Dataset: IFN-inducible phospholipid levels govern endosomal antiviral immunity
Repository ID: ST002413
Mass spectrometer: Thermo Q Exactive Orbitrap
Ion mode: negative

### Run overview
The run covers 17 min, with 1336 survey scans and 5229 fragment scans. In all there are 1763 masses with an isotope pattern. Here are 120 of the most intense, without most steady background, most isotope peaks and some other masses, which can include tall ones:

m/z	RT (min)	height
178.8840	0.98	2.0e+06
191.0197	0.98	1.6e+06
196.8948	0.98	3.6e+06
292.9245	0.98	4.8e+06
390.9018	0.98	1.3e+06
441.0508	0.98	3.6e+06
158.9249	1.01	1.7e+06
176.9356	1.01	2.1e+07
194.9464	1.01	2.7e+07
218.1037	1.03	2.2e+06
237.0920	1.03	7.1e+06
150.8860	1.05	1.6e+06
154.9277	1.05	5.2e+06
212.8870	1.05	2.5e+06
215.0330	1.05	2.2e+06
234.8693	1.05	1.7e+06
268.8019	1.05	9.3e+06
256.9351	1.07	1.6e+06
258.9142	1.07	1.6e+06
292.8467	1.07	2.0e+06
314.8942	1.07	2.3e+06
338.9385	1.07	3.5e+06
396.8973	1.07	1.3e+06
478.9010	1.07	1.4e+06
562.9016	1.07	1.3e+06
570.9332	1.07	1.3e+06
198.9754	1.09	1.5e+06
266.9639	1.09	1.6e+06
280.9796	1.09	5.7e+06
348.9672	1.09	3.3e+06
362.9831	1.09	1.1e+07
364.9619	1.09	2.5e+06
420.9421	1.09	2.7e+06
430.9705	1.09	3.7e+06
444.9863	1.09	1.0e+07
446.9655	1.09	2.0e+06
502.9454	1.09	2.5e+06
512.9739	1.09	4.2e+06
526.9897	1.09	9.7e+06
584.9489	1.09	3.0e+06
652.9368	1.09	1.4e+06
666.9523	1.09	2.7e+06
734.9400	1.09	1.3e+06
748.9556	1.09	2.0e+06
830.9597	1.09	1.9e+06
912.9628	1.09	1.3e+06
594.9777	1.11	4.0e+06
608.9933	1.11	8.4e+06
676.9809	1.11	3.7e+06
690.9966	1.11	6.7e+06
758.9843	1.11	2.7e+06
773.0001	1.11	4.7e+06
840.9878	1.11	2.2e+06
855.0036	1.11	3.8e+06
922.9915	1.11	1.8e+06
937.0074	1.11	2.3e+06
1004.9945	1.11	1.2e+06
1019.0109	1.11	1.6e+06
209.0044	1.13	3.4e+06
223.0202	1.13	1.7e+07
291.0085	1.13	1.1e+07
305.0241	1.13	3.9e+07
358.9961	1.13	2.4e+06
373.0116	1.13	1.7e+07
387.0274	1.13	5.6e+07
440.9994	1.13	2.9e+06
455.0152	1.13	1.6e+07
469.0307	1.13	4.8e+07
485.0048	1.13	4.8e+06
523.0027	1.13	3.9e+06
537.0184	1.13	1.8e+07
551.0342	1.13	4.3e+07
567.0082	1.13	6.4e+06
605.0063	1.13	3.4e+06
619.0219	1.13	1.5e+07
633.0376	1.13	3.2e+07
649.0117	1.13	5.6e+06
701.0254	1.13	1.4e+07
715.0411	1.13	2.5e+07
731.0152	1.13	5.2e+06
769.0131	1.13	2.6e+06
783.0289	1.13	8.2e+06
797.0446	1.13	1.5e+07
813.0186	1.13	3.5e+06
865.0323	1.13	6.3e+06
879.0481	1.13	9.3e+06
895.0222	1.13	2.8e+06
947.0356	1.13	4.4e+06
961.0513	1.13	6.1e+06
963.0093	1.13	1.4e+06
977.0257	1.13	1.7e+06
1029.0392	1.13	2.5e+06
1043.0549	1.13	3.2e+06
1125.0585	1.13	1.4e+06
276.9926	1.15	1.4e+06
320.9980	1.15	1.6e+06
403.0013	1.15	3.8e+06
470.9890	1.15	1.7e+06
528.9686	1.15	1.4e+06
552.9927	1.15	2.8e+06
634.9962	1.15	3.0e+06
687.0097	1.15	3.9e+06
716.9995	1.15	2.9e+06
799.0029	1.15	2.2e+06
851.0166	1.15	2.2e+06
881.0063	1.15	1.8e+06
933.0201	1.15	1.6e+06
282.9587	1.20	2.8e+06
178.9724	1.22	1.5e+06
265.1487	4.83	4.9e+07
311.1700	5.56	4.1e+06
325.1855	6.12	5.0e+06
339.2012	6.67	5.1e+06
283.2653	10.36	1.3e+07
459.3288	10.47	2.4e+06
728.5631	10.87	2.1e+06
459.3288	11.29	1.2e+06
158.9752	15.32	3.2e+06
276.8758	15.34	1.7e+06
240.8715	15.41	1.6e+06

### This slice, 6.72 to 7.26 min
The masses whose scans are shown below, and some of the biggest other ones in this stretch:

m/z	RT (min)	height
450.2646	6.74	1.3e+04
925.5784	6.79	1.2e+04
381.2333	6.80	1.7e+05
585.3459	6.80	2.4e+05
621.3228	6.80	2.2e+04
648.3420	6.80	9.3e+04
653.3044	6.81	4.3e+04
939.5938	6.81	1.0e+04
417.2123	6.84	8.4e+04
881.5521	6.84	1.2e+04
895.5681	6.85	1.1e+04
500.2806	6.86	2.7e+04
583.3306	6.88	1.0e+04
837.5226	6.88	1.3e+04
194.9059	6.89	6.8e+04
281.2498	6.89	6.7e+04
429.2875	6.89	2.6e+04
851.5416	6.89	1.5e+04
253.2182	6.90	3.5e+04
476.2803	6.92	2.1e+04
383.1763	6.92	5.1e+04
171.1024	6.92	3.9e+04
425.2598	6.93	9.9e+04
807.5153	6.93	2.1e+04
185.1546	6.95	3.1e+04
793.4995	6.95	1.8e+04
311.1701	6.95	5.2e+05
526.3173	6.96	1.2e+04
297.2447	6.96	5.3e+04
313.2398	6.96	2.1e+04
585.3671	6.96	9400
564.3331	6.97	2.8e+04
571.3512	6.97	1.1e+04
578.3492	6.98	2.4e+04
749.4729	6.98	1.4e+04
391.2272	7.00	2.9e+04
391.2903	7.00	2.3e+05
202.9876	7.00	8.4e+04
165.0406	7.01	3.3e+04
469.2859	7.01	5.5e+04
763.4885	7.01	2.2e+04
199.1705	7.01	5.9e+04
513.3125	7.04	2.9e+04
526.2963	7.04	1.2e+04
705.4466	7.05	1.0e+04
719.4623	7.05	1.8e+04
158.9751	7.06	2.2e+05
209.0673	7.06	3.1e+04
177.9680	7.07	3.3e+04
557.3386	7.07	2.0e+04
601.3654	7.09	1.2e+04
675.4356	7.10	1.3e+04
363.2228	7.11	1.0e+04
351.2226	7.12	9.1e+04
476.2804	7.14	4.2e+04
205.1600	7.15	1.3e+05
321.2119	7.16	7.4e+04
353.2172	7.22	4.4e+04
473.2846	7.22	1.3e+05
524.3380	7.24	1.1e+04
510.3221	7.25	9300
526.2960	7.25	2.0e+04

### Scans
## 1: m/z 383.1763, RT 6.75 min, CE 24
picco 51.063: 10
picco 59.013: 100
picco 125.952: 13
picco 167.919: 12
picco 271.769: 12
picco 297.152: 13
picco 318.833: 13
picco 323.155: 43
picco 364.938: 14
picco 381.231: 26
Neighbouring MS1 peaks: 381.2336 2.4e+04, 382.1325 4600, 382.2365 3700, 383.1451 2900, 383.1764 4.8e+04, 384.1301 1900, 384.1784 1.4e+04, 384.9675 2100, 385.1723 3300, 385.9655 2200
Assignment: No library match. Ranked ion formulas (unconfirmed): C25H23N2O2- 0.40. Losses from the precursor: C2H4O2 to 323.155.

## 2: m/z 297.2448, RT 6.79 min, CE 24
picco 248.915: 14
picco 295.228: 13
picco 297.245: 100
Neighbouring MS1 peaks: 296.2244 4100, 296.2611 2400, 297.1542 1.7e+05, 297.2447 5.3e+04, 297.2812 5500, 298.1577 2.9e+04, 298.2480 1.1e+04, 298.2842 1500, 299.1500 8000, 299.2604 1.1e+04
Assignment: Tentative composition C18H33O3-. A better scan would help confirm this. The spectrum may be mixed.

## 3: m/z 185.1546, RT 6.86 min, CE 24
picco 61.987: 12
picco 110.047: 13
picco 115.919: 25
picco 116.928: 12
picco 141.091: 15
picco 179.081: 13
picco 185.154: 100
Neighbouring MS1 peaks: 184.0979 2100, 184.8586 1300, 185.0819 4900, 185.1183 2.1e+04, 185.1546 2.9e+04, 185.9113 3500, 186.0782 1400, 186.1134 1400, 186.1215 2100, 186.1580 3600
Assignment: Tentative composition C11H21O2-. A better scan would help confirm this. The spectrum may be mixed.

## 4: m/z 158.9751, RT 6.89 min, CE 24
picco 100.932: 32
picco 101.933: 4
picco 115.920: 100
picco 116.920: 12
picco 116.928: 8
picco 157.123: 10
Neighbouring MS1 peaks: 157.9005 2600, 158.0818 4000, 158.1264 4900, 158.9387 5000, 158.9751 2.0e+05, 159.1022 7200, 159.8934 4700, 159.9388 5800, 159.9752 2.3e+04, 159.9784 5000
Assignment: Reads as inorganic or metal-containing ion.

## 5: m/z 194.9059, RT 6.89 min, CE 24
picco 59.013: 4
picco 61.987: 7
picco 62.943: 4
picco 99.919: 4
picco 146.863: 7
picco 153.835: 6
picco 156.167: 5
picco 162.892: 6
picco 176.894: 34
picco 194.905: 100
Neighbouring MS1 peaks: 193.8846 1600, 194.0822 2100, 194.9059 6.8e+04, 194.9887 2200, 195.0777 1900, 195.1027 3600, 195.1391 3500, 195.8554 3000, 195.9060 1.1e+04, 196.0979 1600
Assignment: Reads as inorganic or metal-containing ion.

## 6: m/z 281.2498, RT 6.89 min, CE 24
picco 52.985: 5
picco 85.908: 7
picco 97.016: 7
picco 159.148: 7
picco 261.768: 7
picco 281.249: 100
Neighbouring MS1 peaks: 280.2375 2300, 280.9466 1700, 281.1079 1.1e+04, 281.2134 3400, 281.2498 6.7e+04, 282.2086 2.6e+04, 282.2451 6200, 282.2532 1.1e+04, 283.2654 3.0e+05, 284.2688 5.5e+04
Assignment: Tentative composition C18H33O2-. A better scan would help confirm this.

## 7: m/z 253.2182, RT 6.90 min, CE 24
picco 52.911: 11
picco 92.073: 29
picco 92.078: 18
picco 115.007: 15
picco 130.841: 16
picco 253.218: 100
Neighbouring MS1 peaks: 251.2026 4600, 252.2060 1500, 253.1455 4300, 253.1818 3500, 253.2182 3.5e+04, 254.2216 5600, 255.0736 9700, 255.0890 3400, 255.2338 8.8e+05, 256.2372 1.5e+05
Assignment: Tentative composition C16H29O2-. A better scan would help confirm this.

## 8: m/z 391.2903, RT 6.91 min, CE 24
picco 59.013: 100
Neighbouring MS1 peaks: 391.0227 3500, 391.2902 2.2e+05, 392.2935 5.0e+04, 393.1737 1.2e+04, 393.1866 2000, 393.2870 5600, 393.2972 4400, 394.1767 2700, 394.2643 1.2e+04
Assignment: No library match. Ranked ion formulas (unconfirmed): C21H43O4S- 0.24.

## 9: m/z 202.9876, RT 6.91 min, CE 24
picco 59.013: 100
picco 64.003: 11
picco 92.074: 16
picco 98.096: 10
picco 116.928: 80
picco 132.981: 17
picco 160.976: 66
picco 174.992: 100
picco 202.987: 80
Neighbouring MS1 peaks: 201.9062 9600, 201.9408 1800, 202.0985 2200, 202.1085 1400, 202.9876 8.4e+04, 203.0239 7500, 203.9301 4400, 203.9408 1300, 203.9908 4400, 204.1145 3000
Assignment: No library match. No formula scored well. Losses from the precursor: CO to 174.992, C2H2O to 160.976.

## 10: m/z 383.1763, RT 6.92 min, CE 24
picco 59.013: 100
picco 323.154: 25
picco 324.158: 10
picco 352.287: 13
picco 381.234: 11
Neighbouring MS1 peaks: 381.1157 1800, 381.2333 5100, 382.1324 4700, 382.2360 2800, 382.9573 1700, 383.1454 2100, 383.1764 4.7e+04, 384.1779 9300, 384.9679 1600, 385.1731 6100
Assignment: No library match. Ranked ion formulas (unconfirmed): C22H24FN2O3- 0.08. Losses from the precursor: C2H4O2 to 323.154.

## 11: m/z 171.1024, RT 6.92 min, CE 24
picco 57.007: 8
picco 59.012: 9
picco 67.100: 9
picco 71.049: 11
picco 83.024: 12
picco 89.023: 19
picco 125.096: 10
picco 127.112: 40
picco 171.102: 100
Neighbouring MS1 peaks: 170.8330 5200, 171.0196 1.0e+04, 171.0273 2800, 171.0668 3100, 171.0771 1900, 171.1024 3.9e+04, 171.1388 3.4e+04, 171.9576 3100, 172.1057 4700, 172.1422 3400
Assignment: Tentative composition C9H15O3-. A better scan would help confirm this. The spectrum may be mixed.

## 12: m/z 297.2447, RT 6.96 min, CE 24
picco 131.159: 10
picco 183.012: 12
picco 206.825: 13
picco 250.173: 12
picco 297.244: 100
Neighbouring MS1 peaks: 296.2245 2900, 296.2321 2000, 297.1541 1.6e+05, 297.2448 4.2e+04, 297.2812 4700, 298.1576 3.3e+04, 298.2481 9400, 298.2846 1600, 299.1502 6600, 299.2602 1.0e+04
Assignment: Tentative composition C18H33O3-. A better scan would help confirm this. The spectrum may be mixed.

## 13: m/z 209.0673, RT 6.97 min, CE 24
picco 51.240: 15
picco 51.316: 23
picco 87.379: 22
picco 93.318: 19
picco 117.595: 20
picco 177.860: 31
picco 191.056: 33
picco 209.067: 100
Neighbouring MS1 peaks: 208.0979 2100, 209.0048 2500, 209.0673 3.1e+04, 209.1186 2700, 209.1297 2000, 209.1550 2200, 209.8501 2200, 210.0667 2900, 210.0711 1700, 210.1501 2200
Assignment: Reads as inorganic or metal-containing ion. A better scan would help confirm this.

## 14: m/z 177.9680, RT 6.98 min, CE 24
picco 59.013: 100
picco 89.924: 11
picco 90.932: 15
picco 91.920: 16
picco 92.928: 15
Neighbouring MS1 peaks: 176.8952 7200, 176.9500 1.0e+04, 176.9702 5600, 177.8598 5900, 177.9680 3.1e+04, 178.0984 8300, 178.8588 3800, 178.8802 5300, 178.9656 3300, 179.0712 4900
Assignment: Reads as inorganic or metal-containing ion.

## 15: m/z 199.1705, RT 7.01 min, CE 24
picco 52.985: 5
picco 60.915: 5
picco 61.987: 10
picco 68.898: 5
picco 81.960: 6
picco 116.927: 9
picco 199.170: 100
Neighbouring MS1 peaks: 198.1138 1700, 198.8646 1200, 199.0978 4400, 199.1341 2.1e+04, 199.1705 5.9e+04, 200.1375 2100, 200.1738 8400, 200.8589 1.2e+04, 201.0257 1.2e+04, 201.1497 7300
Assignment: Tentative composition C12H23O2-.

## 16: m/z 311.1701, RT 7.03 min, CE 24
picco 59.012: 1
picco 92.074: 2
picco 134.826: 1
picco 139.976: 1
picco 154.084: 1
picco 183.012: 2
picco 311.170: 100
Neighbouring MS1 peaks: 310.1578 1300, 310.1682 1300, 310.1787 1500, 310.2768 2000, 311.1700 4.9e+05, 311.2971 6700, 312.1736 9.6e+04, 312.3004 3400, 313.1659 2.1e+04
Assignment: Tentative composition C17H27O3S-. A better scan would help confirm this.

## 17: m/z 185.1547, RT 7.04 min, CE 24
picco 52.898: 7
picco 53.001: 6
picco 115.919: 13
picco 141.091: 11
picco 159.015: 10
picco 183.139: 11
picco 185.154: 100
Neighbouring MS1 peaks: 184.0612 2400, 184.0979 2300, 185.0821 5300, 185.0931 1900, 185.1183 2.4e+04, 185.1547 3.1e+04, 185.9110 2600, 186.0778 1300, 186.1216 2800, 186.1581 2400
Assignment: Likely formula C11H22O2 ([M-H]-, ion C11H21O2-). The spectrum may be mixed.

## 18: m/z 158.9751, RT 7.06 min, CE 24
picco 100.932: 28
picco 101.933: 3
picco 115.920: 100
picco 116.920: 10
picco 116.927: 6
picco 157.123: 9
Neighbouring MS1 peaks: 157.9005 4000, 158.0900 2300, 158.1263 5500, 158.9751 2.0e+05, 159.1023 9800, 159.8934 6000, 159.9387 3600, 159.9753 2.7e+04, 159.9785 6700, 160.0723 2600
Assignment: Reads as inorganic or metal-containing ion.

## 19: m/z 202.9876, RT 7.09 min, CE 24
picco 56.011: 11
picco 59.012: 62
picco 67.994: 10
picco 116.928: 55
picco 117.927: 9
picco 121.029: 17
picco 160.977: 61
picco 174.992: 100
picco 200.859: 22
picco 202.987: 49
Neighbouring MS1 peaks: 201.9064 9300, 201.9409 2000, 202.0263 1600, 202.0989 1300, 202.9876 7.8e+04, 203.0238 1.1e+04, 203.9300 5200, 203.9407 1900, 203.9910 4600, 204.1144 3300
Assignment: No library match. Ranked ion formulas (unconfirmed): C3H9O6P2- 0.54. Under C3H9O6P2-: peaks explained: 174.992 C2H9O5P2-, 160.977 CH7O5P2-, 59.012 C2H3O2-. Losses from the precursor: CO to 174.992, C2H2O to 160.977.

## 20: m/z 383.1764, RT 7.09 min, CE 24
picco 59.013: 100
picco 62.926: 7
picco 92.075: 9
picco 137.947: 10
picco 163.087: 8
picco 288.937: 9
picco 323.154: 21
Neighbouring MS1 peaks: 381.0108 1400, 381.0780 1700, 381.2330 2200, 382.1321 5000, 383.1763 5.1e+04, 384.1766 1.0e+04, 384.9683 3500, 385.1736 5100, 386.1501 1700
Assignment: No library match. Ranked ion formulas (unconfirmed): C25H23N2O2- 0.25; C22H24FN2O3- 0.13. Losses from the precursor: C2H4O2 to 323.154.

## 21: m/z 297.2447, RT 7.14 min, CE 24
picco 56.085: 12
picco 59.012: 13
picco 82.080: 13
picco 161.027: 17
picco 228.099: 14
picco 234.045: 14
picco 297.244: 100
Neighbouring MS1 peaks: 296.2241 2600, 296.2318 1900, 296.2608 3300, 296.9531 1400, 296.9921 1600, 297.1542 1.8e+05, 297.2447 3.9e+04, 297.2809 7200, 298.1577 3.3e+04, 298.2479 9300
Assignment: Tentative composition C18H33O3-. A better scan would help confirm this. The spectrum may be mixed.

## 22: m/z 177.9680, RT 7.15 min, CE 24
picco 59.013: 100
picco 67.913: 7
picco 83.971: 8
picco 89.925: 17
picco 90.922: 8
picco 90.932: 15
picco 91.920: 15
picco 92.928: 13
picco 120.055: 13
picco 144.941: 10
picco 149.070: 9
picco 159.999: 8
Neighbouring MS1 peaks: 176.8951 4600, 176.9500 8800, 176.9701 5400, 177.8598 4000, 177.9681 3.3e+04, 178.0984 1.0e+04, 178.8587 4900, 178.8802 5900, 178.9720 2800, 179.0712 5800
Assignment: Reads as inorganic or metal-containing ion.

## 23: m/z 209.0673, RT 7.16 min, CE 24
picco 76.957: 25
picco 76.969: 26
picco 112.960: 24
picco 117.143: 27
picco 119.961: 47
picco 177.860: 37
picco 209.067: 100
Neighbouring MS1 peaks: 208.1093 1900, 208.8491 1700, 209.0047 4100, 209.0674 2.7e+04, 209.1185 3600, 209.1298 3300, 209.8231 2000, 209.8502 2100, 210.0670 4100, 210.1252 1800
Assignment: Reads as inorganic or metal-containing ion. A better scan would help confirm this.

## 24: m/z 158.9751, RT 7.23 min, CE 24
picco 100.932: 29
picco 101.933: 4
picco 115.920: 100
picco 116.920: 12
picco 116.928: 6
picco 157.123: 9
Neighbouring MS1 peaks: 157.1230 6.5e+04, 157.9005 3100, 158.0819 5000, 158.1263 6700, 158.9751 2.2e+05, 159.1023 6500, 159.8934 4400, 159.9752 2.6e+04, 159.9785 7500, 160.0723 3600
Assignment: Reads as inorganic or metal-containing ion.

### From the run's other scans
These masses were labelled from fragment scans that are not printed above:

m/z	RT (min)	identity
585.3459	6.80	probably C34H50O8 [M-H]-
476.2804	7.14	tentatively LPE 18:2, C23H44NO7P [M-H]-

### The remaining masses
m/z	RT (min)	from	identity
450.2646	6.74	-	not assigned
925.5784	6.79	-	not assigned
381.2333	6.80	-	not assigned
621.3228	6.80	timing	probably [M+Cl]- of the molecule that gives 585.3459 (C34H50O8)
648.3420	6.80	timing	probably [M+NO3]- of the molecule that gives 585.3459 (C34H50O8)
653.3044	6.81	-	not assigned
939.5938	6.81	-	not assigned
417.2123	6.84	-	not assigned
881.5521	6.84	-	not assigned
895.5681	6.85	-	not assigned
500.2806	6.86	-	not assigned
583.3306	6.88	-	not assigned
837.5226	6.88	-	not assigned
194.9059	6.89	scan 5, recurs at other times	probably an inorganic or metal-containing ion (perhaps background, or a peak's tail)
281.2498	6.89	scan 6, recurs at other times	tentatively C18H33O2- (perhaps background, or a peak's tail)
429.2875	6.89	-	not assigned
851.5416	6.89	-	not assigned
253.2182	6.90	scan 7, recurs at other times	tentatively C16H29O2- (perhaps background, or a peak's tail)
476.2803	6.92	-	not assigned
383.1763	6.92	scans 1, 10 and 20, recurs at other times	not assigned (perhaps background, or a peak's tail)
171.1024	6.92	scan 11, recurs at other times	tentatively C9H15O3- (the spectrum may be mixed) (perhaps background, or a peak's tail)
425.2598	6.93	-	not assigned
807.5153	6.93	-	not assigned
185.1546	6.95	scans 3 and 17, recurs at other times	probably C11H22O2 [M-H]- (the spectrum may be mixed) (perhaps background, or a peak's tail)
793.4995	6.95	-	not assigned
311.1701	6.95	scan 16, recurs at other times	tentatively C17H27O3S- (perhaps background, or a peak's tail)
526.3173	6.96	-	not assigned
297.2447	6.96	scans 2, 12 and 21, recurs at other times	tentatively C18H33O3- (the spectrum may be mixed) (perhaps background, or a peak's tail)
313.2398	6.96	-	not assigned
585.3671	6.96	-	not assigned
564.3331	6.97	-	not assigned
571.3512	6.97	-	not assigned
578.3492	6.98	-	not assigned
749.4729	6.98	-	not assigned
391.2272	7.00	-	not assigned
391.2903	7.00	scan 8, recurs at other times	not assigned (perhaps background, or a peak's tail)
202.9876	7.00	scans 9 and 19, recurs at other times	not assigned (perhaps background, or a peak's tail)
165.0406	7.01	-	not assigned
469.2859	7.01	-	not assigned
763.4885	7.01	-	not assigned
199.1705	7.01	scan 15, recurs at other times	tentatively C12H23O2- (perhaps background, or a peak's tail)
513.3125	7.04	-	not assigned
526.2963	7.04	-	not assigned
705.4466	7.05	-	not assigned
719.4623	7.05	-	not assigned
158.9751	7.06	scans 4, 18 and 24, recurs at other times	probably an inorganic or metal-containing ion (perhaps background, or a peak's tail)
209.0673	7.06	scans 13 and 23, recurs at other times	probably an inorganic or metal-containing ion (perhaps background, or a peak's tail)
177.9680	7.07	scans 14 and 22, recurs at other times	probably an inorganic or metal-containing ion (perhaps background, or a peak's tail)
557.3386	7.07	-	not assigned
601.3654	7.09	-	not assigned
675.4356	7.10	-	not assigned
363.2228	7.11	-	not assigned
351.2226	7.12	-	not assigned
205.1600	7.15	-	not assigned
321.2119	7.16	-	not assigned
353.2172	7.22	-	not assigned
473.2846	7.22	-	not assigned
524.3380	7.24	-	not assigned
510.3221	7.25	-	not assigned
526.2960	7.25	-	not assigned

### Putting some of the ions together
- At 6.80 min, 3 masses probably come from one molecule, C34H50O8: 585.3459 [M-H]-, 621.3228 [M+Cl]- and 648.3420 [M+NO3]-.